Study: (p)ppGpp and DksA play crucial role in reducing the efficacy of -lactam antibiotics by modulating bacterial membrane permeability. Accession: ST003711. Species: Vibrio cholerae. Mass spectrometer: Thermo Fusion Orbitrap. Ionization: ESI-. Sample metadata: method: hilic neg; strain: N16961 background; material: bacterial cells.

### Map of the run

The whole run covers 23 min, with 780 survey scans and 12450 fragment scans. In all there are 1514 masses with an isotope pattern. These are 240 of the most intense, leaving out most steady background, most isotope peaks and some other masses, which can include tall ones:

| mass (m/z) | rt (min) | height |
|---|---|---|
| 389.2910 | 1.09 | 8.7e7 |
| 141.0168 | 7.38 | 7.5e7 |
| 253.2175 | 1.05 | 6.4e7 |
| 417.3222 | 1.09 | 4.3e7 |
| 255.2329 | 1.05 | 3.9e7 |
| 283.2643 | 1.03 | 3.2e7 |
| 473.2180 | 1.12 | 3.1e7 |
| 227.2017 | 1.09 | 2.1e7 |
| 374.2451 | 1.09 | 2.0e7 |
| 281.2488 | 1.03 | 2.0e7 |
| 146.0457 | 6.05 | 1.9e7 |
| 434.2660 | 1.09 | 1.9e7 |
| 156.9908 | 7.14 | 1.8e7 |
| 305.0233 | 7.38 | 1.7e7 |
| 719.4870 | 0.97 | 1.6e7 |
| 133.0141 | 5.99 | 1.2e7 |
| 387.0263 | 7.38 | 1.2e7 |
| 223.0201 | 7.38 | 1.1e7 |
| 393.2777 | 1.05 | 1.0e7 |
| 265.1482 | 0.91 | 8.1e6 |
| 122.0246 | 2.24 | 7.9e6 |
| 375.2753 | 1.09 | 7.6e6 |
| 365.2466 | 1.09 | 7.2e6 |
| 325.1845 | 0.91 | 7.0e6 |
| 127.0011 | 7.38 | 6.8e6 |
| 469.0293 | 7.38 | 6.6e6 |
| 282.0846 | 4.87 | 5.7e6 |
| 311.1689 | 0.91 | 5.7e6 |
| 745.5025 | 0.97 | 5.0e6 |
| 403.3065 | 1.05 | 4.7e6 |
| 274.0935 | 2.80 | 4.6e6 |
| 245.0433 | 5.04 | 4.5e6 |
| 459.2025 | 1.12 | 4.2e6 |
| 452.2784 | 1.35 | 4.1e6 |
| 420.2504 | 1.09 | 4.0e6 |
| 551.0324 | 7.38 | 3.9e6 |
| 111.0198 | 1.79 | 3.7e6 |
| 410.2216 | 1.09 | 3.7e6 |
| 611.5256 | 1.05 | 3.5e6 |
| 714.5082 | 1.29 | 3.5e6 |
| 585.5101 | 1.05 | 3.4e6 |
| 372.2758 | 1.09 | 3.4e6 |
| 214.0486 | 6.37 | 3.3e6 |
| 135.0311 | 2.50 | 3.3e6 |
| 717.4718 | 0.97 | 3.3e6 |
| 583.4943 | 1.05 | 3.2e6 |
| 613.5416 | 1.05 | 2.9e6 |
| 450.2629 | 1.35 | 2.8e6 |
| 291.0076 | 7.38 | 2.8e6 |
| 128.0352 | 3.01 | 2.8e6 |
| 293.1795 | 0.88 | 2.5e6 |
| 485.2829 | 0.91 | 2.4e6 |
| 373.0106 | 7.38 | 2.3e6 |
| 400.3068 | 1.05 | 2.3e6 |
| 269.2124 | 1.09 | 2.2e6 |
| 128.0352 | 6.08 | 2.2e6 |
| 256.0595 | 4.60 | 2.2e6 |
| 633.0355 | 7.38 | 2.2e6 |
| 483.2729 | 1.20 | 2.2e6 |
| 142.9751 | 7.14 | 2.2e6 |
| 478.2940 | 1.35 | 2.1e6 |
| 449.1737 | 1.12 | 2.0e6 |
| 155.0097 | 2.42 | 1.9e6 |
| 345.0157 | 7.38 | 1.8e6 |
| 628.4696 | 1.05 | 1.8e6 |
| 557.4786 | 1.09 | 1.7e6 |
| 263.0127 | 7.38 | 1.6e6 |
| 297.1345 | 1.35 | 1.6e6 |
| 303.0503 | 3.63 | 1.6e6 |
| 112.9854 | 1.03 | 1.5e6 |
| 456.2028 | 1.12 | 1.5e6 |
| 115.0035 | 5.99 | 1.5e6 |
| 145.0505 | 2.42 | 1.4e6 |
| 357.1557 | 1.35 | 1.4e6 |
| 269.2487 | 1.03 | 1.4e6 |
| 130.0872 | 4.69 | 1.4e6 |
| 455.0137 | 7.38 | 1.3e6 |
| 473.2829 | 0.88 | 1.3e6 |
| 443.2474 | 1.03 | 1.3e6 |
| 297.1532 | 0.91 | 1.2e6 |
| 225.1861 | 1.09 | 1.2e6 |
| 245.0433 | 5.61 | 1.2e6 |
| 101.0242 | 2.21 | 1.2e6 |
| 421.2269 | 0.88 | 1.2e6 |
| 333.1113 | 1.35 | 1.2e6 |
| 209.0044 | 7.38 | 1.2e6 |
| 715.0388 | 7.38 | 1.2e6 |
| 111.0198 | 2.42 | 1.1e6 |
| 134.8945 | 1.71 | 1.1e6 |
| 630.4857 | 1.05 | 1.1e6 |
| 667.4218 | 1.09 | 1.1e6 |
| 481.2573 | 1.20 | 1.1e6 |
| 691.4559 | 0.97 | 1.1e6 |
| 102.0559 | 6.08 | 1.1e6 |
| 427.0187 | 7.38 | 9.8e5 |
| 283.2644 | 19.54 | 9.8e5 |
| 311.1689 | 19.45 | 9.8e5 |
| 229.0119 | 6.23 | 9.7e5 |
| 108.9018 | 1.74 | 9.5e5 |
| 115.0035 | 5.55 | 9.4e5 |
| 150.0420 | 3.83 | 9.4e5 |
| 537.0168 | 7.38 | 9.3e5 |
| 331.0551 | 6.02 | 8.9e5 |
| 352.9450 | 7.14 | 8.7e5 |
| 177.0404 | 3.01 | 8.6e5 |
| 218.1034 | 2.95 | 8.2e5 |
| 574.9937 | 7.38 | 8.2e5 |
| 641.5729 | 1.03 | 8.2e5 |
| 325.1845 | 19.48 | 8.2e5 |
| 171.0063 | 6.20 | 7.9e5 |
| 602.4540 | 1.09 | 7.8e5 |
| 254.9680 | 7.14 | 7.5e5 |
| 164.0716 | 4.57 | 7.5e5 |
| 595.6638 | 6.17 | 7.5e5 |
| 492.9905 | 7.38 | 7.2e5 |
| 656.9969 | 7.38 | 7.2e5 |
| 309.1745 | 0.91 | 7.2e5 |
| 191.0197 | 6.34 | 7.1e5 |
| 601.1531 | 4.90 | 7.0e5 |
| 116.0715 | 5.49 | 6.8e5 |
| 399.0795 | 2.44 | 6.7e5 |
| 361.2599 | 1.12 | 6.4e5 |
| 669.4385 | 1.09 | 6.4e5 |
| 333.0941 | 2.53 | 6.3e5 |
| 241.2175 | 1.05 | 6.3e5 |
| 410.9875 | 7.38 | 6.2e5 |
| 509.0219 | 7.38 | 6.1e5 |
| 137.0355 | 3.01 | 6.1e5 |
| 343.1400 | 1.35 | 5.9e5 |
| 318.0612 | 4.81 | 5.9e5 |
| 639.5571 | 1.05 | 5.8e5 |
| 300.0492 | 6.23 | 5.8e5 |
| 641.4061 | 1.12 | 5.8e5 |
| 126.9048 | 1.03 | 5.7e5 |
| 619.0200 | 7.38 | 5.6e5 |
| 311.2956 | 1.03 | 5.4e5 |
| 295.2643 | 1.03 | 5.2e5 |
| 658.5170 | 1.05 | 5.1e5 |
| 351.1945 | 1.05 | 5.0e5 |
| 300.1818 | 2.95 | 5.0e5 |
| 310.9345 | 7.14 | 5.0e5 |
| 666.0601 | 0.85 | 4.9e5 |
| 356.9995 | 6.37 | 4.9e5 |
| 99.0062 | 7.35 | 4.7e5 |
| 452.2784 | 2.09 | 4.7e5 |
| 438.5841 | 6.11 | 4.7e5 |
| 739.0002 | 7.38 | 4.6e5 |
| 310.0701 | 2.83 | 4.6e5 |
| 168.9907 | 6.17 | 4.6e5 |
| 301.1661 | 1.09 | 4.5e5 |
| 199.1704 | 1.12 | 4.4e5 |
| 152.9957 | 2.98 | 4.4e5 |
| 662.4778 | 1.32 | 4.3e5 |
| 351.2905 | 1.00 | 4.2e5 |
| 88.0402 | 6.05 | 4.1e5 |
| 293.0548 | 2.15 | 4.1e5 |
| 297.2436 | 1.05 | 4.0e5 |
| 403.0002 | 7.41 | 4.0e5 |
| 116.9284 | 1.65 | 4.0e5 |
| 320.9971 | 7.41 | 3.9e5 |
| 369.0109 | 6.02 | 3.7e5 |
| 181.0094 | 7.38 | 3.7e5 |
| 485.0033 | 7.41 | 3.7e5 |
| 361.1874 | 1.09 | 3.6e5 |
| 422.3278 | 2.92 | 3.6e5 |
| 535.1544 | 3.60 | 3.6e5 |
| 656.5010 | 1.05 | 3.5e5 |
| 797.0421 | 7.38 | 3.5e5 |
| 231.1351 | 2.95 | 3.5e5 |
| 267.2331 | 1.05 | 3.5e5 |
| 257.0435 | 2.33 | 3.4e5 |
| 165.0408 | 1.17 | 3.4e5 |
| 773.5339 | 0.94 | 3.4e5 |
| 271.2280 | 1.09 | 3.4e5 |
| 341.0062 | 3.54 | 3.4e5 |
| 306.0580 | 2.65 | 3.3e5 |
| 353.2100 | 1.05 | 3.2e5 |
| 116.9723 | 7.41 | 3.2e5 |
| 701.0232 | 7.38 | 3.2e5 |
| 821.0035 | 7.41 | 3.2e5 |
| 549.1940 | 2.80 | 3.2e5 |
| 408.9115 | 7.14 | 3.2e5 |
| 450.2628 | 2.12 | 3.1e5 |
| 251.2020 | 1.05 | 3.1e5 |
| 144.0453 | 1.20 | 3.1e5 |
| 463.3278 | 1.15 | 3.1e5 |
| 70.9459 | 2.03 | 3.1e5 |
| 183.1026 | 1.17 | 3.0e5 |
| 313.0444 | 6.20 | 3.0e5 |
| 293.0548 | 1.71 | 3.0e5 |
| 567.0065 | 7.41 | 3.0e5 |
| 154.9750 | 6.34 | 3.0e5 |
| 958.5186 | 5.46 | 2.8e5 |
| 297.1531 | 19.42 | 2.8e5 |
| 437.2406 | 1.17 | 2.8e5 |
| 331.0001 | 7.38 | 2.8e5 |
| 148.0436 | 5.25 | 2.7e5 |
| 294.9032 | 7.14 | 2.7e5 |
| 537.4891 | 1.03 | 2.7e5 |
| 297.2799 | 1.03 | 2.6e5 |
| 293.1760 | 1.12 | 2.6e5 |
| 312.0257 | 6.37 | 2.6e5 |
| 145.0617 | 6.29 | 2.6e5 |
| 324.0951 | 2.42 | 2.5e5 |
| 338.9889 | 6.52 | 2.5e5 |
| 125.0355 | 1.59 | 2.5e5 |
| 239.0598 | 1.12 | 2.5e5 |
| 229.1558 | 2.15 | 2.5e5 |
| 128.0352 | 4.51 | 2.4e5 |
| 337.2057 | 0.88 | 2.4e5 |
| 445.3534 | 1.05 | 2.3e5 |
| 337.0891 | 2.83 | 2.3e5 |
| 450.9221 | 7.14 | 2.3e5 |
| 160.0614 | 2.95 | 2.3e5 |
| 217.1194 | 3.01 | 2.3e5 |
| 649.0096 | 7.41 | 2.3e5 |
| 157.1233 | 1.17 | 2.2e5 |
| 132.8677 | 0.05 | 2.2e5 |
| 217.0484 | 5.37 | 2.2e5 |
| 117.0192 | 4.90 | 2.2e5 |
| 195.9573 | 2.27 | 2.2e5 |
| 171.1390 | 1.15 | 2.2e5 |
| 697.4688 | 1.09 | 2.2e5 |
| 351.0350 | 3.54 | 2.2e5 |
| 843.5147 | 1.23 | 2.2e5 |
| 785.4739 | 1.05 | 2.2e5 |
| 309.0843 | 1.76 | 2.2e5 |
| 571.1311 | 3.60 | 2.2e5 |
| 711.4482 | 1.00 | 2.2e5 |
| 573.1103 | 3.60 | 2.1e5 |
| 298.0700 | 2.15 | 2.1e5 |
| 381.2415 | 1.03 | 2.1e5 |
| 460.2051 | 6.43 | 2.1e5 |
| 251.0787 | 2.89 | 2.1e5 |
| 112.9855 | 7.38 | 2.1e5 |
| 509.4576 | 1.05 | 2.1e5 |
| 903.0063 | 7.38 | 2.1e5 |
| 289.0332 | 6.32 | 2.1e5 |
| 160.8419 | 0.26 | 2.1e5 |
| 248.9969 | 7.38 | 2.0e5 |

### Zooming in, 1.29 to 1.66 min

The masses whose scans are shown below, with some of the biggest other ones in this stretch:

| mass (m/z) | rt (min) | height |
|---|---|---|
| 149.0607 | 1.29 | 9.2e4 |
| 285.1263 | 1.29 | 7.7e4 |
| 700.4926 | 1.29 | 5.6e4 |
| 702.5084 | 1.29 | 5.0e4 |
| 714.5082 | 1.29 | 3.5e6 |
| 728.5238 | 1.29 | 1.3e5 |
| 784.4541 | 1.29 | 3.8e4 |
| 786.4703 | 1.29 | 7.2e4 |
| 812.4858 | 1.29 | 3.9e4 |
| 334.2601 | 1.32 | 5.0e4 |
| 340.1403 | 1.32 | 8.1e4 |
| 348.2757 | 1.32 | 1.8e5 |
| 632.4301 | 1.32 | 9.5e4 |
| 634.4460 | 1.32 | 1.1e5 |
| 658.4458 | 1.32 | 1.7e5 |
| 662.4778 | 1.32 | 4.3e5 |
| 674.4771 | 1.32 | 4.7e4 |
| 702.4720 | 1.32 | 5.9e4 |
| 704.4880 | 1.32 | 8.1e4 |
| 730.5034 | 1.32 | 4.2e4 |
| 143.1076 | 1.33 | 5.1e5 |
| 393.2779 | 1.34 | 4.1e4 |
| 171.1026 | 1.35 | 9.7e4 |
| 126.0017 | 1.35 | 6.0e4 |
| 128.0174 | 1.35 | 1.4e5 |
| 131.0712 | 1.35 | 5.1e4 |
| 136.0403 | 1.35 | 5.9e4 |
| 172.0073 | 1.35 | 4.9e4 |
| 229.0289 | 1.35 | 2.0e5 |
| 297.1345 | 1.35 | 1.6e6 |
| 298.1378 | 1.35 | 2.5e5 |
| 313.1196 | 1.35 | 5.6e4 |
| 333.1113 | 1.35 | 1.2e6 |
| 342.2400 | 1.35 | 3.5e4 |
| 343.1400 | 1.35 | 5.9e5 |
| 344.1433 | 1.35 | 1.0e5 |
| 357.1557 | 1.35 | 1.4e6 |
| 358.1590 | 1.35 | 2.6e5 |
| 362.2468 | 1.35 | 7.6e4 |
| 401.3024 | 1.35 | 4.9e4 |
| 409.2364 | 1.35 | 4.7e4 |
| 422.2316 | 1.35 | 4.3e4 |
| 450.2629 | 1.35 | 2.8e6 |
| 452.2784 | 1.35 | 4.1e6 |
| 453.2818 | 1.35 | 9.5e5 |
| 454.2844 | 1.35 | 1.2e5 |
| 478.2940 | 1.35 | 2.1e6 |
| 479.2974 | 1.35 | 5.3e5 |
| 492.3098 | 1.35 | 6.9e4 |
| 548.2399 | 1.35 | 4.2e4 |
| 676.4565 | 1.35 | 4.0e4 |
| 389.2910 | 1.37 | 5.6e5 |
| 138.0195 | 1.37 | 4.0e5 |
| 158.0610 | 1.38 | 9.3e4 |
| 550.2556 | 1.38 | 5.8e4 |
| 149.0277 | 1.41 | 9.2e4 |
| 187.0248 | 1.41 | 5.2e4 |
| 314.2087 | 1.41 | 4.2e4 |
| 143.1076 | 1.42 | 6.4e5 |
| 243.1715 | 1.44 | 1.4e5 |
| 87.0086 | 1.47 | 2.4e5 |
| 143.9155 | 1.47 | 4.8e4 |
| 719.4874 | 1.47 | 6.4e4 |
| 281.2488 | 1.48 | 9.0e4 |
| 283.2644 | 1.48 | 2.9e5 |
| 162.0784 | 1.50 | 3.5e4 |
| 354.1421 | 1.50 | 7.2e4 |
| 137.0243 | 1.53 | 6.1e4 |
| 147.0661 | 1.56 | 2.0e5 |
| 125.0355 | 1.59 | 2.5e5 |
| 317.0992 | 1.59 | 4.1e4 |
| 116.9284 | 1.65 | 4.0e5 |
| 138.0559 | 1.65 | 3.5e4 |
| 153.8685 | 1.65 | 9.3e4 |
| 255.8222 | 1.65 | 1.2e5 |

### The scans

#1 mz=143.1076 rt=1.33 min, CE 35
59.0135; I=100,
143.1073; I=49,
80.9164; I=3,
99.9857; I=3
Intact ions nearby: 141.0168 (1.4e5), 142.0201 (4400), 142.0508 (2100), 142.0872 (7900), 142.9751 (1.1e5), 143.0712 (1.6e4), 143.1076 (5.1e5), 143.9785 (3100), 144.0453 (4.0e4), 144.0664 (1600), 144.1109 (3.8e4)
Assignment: Ion C8H15O2-, likely [M-H]- of C8H16O2; structure open.
Candidates for C8H16O2 [M-H]-, with the chance of each: Hexyl acetate, CCCCCCOC(C)=O, p=0.25; not listed, p=0.75
Peak assignments: 59.0135: C2H3O2- (C6H12 lost); 143.1073: C8H15O2- precursor

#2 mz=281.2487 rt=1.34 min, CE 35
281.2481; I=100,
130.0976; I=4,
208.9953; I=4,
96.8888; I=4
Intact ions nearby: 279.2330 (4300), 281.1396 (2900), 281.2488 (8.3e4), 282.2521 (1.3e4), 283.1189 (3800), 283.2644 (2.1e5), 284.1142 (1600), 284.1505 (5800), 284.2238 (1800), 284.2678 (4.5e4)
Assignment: Ion formula probably C18H33O2-. Possibly formed in the source.

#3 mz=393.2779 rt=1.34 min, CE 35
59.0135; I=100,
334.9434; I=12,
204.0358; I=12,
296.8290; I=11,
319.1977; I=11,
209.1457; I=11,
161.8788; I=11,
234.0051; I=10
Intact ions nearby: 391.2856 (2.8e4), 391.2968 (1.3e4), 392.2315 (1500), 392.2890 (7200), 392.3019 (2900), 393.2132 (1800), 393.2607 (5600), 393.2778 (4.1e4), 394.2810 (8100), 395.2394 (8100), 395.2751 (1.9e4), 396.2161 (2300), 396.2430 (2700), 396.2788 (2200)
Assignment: Ion formula probably C20H42O5P-.
Peak assignments: 59.0135: C2H3O2-

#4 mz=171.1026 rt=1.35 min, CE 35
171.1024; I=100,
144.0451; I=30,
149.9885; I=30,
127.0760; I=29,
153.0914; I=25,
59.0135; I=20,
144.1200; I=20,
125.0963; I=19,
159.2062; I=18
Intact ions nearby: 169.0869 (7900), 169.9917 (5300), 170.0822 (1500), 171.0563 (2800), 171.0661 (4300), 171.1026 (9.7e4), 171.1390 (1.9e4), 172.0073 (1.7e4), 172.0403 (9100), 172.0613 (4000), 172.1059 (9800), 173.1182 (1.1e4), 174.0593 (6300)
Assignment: Ion formula C9H15O3-; adduct and structure open.

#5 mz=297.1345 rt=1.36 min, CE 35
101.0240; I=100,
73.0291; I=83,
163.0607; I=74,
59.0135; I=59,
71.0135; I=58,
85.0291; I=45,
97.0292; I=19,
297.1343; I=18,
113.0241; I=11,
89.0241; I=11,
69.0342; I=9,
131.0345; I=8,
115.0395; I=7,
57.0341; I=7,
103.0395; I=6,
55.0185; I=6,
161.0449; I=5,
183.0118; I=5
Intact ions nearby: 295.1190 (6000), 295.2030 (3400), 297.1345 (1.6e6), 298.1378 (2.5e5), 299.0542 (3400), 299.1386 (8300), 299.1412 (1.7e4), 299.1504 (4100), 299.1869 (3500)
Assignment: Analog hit: 2-[1-hydroxy-1-(4-methoxyphenyl)propan-2-yl]oxy-6-(hydroxymethyl)oxane-3,4,5-triol | COc1ccc(C(O)C(C)OC2OC(CO)C(O)C(O)C2O)cc1 | [M-H]- | delta -46.0055 | -CH2O2. Likely C15H22O6, observed as [M-H]-. The formula is firmer than the structure.
Peak assignments: 55.0185: C3H3O-; 57.0341: C3H5O-; 59.0135: C2H3O2-; 69.0342: C4H5O-; 71.0135: C3H3O2-; 73.0291: C3H5O2-; 85.0291: C4H5O2-; 89.0241: C3H5O3-; 97.0292: C5H5O2-; 101.0240: C4H5O3- (C11H16O3 lost); 113.0241: C5H5O3- (C10H16O3 lost); 115.0395: C5H7O3- (C10H14O3 lost); 161.0449: C6H9O5- (C9H12O lost); 297.1343: C15H21O6- precursor

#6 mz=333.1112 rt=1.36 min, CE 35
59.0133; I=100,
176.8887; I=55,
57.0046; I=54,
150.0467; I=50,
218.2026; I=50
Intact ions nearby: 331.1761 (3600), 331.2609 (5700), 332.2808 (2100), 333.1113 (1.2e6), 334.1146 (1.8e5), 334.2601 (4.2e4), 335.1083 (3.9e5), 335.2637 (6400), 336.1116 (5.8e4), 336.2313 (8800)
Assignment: Appears at about the same time as scan 5, and together they fit one molecule, C15H22O6, as [M-H]- there and [M+Cl]- here. That would make the ion C15H22ClO6-.

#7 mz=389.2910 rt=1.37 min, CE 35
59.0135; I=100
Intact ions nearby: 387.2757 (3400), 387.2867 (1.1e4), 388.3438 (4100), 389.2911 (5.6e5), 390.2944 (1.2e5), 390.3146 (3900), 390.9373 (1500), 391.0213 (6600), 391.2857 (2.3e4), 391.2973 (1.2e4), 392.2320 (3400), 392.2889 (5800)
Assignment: Ion formula C21H41O6-; adduct and structure open. This scan alone may not settle the call.
Peak assignments: 59.0135: C2H3O2-

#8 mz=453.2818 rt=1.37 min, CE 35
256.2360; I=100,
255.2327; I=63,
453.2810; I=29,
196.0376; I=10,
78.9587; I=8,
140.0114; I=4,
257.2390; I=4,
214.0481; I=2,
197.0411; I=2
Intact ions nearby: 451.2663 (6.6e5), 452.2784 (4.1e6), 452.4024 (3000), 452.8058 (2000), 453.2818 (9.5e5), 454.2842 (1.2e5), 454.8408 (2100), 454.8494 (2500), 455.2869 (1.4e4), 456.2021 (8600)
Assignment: Ion formula C21H43NO7P-; adduct and structure open. What was isolated is the M+1 isotope of that ion.

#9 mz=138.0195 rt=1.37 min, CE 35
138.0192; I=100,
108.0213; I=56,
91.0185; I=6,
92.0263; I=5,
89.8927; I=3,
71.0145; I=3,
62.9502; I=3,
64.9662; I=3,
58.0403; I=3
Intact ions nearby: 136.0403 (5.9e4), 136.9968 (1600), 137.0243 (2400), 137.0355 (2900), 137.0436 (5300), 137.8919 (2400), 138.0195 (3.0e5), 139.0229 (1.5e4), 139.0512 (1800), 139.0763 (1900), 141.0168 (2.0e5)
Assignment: Ion C6H4NO3-, likely [M-H]- of C6H5NO3; structure open.

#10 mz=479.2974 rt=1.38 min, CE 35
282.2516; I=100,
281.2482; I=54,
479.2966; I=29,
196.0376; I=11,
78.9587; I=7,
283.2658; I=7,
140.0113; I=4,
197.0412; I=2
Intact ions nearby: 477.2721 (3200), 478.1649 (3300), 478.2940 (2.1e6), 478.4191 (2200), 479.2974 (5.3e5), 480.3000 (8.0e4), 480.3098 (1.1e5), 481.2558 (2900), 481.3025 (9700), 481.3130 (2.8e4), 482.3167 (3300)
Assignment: Ion formula C23H45NO7P-; adduct and structure open. What was isolated is the M+1 isotope of that ion.

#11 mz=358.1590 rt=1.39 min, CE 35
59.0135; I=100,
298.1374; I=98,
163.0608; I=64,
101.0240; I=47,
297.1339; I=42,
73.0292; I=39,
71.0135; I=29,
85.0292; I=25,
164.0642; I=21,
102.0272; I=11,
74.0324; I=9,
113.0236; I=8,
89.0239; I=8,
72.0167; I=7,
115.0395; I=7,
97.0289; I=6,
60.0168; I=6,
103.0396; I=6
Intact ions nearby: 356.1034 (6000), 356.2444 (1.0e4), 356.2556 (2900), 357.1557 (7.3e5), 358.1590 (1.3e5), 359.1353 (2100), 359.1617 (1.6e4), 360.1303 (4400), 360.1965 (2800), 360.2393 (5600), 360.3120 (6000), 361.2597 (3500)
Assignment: Ion formula C17H25O8-; adduct and structure open. What was isolated is the M+1 isotope of that ion.

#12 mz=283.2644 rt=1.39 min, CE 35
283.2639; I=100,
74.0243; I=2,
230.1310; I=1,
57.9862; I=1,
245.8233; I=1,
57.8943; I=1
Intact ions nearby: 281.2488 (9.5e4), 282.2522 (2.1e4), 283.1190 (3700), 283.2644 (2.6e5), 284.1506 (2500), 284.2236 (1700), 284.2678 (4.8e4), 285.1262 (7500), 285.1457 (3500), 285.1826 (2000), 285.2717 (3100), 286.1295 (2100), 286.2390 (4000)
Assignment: Ion formula probably C18H35O2-.

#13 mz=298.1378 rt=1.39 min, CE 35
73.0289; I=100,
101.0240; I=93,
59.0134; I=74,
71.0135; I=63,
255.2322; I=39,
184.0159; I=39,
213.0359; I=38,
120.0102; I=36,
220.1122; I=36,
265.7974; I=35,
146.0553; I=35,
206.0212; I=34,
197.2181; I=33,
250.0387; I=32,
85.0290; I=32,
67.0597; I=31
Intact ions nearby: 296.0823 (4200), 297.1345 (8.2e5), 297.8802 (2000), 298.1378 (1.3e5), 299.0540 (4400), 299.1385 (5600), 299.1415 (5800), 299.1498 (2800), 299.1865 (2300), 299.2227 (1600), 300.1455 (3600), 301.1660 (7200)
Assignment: Ion formula C15H21O6-; adduct and structure open. What was isolated is the M+1 isotope of that ion.

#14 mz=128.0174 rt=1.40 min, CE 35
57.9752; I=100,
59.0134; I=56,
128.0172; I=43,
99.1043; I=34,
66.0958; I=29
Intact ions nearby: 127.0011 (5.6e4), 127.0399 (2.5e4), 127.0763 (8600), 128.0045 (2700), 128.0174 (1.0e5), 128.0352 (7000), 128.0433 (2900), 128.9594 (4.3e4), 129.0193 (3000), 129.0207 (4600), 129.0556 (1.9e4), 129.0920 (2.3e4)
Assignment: Ion formula C5H6NOS-; adduct and structure open. This scan alone may not settle the call.

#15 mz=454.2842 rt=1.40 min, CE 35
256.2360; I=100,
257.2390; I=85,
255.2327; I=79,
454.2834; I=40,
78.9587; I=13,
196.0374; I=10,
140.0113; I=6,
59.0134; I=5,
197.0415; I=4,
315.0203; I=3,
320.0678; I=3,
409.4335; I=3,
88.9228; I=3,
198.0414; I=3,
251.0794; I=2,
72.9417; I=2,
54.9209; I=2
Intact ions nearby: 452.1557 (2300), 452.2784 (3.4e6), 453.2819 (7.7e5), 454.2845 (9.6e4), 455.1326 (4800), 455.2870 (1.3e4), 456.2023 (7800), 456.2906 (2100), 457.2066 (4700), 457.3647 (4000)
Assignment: Ion formula probably C21H43NO7P-. What was isolated is the M+2 isotope of that ion.

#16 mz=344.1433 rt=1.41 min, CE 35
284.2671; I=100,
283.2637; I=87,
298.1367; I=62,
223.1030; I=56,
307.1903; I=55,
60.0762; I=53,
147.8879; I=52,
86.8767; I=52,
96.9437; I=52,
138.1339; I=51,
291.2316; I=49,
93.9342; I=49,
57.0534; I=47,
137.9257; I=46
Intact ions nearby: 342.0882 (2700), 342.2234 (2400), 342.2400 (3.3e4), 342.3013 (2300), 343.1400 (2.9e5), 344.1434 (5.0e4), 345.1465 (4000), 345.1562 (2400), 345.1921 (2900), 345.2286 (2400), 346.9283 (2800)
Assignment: Ion formula C16H23O8-; adduct and structure open. What was isolated is the M+1 isotope of that ion.

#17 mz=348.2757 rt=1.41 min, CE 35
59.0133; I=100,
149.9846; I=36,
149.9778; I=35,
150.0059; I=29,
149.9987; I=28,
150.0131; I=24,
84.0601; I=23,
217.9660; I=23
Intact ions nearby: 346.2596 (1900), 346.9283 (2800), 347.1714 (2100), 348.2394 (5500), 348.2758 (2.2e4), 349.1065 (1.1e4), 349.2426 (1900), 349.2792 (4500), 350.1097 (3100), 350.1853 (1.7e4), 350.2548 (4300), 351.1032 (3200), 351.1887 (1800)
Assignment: Ion formula C18H38NO5-; adduct and structure open. This scan alone may not settle the call. Some main peaks are unassigned, so the spectrum may be mixed.

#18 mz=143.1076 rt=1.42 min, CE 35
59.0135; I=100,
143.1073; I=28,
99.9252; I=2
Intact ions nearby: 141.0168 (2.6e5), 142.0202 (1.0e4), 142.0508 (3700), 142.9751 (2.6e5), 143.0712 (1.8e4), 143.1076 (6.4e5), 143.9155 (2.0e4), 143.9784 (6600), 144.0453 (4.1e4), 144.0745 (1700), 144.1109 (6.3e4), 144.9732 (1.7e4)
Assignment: Ion C8H15O2-, likely [M-H]- of C8H16O2; structure open.
Candidates for C8H16O2 [M-H]-, with the chance of each: Hexyl acetate, CCCCCCOC(C)=O, p=0.09; octanoate, CCCCCCCC(=O)O, p=0.09; not listed, p=0.82
Peak assignments: 59.0135: C2H3O2- (C6H12 lost); 143.1073: C8H15O2- precursor

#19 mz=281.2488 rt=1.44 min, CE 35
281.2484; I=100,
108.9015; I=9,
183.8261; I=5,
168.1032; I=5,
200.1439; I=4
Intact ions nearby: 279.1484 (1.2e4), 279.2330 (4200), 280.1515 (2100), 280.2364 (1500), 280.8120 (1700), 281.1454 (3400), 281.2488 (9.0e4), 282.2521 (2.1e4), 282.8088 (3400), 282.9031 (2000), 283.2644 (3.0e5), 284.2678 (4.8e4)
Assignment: Ion formula probably C18H33O2-. Possibly formed in the source.

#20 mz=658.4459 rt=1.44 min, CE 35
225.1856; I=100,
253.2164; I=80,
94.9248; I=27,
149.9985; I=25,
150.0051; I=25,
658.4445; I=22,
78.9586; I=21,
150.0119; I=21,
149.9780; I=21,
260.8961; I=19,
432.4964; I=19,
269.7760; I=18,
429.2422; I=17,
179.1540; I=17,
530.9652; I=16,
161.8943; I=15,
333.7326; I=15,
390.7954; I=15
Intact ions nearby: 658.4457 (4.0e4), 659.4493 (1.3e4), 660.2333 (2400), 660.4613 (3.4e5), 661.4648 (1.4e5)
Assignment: Probably PE 30:2, C35H66NO8P, as [M-H]-.

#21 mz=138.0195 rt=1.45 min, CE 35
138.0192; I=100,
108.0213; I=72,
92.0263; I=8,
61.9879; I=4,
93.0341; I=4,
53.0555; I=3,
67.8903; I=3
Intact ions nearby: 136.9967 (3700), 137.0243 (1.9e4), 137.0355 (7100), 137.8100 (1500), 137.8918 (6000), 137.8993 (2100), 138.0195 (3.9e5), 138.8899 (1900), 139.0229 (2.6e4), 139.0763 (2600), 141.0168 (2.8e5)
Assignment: Ion C6H4NO3-, likely [M-H]- of C6H5NO3; structure open.

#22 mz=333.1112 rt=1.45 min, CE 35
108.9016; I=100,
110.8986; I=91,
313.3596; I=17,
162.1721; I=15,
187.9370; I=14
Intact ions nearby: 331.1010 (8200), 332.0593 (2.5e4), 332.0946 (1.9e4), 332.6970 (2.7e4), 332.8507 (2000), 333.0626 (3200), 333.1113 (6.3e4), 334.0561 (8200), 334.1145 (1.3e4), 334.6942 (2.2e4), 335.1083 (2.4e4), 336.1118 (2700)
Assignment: Appears at about the same time as scan 5, and together they fit one molecule, C15H22O6, as [M-H]- there and [M+Cl]- here. That would make the ion C15H22ClO6-.

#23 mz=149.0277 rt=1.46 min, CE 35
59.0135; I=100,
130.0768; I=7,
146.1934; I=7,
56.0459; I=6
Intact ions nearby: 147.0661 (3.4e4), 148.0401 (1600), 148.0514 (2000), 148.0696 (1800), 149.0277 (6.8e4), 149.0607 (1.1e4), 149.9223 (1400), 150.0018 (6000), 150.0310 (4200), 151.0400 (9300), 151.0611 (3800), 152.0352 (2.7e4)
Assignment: Ion C5H9O3S-, likely [M-H]- of C5H10O3S; structure open.
Peak assignments: 59.0135: C2H3O2- (C3H6OS lost)

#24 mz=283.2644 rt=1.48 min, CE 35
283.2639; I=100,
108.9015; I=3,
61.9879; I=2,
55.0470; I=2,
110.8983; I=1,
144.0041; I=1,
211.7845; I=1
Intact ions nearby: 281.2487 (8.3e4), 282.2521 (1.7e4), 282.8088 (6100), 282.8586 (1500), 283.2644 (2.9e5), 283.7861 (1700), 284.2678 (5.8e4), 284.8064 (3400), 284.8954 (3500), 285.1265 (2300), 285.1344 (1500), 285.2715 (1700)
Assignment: Ion formula probably C18H35O2-.

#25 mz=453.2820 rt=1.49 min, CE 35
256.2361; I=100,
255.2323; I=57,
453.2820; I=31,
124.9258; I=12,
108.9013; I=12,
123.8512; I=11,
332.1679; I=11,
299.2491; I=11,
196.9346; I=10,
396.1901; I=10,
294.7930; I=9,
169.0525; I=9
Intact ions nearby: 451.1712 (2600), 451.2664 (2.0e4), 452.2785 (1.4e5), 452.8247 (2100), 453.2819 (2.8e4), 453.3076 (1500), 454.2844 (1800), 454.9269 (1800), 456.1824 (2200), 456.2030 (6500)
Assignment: Ion formula C21H43NO7P-; adduct and structure open. What was isolated is the M+1 isotope of that ion.

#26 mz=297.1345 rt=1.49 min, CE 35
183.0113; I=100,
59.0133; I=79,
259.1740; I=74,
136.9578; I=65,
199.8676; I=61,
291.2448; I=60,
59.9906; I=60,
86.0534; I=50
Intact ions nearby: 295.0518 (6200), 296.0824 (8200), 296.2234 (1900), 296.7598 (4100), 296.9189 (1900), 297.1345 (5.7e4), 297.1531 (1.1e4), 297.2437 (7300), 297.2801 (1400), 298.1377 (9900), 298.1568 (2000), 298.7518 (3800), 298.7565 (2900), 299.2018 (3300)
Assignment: Ion formula C15H21O6-; adduct and structure open. This scan alone may not settle the call.

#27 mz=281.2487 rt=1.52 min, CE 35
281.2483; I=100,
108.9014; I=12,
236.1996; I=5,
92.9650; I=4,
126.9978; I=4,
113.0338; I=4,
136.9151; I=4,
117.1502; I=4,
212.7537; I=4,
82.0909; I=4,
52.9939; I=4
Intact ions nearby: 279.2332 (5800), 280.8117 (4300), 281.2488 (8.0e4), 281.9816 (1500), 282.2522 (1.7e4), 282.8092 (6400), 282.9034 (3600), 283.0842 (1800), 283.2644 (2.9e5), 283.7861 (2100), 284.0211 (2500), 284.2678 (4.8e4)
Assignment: Ion formula probably C18H33O2-. Possibly formed in the source.

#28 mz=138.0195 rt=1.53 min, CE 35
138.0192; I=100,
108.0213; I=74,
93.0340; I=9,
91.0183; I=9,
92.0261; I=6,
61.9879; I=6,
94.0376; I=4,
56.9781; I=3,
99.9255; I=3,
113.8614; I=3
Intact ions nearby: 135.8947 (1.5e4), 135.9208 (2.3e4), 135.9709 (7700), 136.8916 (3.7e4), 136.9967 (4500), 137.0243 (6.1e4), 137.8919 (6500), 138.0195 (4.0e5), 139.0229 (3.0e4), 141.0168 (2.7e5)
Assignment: Ion C6H4NO3-, likely [M-H]- of C6H5NO3; structure open.

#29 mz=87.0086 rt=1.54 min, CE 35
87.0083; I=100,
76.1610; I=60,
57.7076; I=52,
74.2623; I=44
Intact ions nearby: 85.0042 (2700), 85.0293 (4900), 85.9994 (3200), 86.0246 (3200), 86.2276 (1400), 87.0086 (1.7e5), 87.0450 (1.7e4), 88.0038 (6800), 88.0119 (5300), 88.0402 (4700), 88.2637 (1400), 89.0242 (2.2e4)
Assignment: Ion formula probably C3H3O3-. Possibly formed in the source. Some main peaks are unassigned, so the spectrum may be mixed.

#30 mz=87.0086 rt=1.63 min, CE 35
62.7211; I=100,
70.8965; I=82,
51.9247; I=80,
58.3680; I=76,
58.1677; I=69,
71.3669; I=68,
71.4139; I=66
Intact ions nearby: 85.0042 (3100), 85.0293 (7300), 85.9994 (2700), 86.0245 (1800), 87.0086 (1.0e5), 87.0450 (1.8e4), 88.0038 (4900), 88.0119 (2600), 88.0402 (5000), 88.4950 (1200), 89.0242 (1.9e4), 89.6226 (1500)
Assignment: Ion formula probably C3H3O3-. Possibly formed in the source. Some main peaks are unassigned, so the spectrum may be mixed.

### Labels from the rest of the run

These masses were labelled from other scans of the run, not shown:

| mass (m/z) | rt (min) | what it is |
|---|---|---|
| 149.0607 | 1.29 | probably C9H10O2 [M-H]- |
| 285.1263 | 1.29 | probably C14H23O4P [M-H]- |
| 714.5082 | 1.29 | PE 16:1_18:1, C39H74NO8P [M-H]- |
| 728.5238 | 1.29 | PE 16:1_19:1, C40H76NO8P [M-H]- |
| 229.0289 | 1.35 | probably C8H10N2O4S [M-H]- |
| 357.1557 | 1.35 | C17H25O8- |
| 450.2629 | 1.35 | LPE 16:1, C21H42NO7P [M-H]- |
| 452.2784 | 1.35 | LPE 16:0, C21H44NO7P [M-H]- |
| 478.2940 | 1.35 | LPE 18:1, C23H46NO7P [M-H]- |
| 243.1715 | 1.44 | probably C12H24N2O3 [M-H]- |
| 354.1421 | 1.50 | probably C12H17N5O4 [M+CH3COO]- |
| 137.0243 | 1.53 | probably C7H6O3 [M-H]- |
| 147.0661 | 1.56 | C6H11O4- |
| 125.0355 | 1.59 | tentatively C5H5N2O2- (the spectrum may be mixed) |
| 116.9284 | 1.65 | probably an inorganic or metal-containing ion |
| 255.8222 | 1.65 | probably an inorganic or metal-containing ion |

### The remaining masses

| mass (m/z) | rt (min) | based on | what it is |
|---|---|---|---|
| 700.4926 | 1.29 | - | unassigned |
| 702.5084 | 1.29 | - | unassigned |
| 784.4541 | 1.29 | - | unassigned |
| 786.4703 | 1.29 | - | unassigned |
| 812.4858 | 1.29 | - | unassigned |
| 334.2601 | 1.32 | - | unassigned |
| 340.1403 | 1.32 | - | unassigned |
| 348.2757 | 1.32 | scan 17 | probably C18H38NO5- (the spectrum may be mixed) |
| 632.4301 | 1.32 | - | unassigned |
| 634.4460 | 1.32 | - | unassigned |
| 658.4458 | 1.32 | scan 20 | likely PE 30:2, C35H66NO8P [M-H]- |
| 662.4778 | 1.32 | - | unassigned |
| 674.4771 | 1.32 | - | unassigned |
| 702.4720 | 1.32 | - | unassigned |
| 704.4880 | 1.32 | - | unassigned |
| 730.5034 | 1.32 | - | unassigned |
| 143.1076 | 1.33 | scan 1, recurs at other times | probably C8H16O2 [M-H]- (perhaps background, or a peak's tail) |
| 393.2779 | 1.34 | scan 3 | tentatively C20H42O5P- |
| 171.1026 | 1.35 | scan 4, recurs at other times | probably C9H15O3- (perhaps background, or a peak's tail) |
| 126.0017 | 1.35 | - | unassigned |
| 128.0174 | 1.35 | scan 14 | probably C5H6NOS- |
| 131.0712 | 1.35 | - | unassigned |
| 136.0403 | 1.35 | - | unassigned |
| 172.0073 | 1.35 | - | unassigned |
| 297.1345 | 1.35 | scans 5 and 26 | probably C15H22O6 [M-H]- |
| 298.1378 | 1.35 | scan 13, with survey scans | probably an isotope peak of 297.1345 |
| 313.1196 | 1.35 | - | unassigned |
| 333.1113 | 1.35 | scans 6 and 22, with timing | probably [M+Cl]- of the molecule that gives 297.1345 (C15H22O6) |
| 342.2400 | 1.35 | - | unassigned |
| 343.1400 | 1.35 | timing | probably [M+HCOO]- of the molecule that gives 297.1345 (C15H22O6) |
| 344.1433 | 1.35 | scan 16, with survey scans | probably an isotope peak of 343.1400 |
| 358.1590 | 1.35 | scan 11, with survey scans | probably an isotope peak of 357.1557 |
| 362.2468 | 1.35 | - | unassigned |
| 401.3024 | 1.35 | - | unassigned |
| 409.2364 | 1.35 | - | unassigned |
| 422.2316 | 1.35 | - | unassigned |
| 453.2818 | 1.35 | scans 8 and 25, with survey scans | probably an isotope peak of 452.2784 |
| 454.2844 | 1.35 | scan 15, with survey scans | probably an isotope peak of 452.2784 |
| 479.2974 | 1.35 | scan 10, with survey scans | probably an isotope peak of 478.2940 |
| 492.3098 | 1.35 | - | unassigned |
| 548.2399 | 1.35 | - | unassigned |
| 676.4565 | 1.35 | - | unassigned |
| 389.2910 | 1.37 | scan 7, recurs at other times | probably C21H41O6- (perhaps background, or a peak's tail) |
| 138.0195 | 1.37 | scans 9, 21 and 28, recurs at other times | probably C6H5NO3 [M-H]- (perhaps background, or a peak's tail) |
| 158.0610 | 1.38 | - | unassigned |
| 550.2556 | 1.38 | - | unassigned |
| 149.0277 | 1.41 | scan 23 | probably C5H10O3S [M-H]- |
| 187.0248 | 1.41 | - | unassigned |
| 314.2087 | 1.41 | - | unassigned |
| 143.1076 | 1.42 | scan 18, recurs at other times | probably C8H16O2 [M-H]- (perhaps background, or a peak's tail) |
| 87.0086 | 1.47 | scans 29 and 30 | tentatively C3H3O3- (the spectrum may be mixed) |
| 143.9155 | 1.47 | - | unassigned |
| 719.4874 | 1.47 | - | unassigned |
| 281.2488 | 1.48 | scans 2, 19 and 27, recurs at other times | tentatively C18H33O2- (perhaps background, or a peak's tail) |
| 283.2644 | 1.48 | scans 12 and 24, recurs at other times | tentatively C18H35O2- (perhaps background, or a peak's tail) |
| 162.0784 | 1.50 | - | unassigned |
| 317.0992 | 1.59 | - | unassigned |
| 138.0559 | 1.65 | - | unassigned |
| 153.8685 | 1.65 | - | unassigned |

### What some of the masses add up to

- At 1.35 min, 3 masses probably come from one molecule, C15H22O6: 297.1345 [M-H]-, 343.1400 [M+HCOO]- and 333.1113 [M+Cl]-.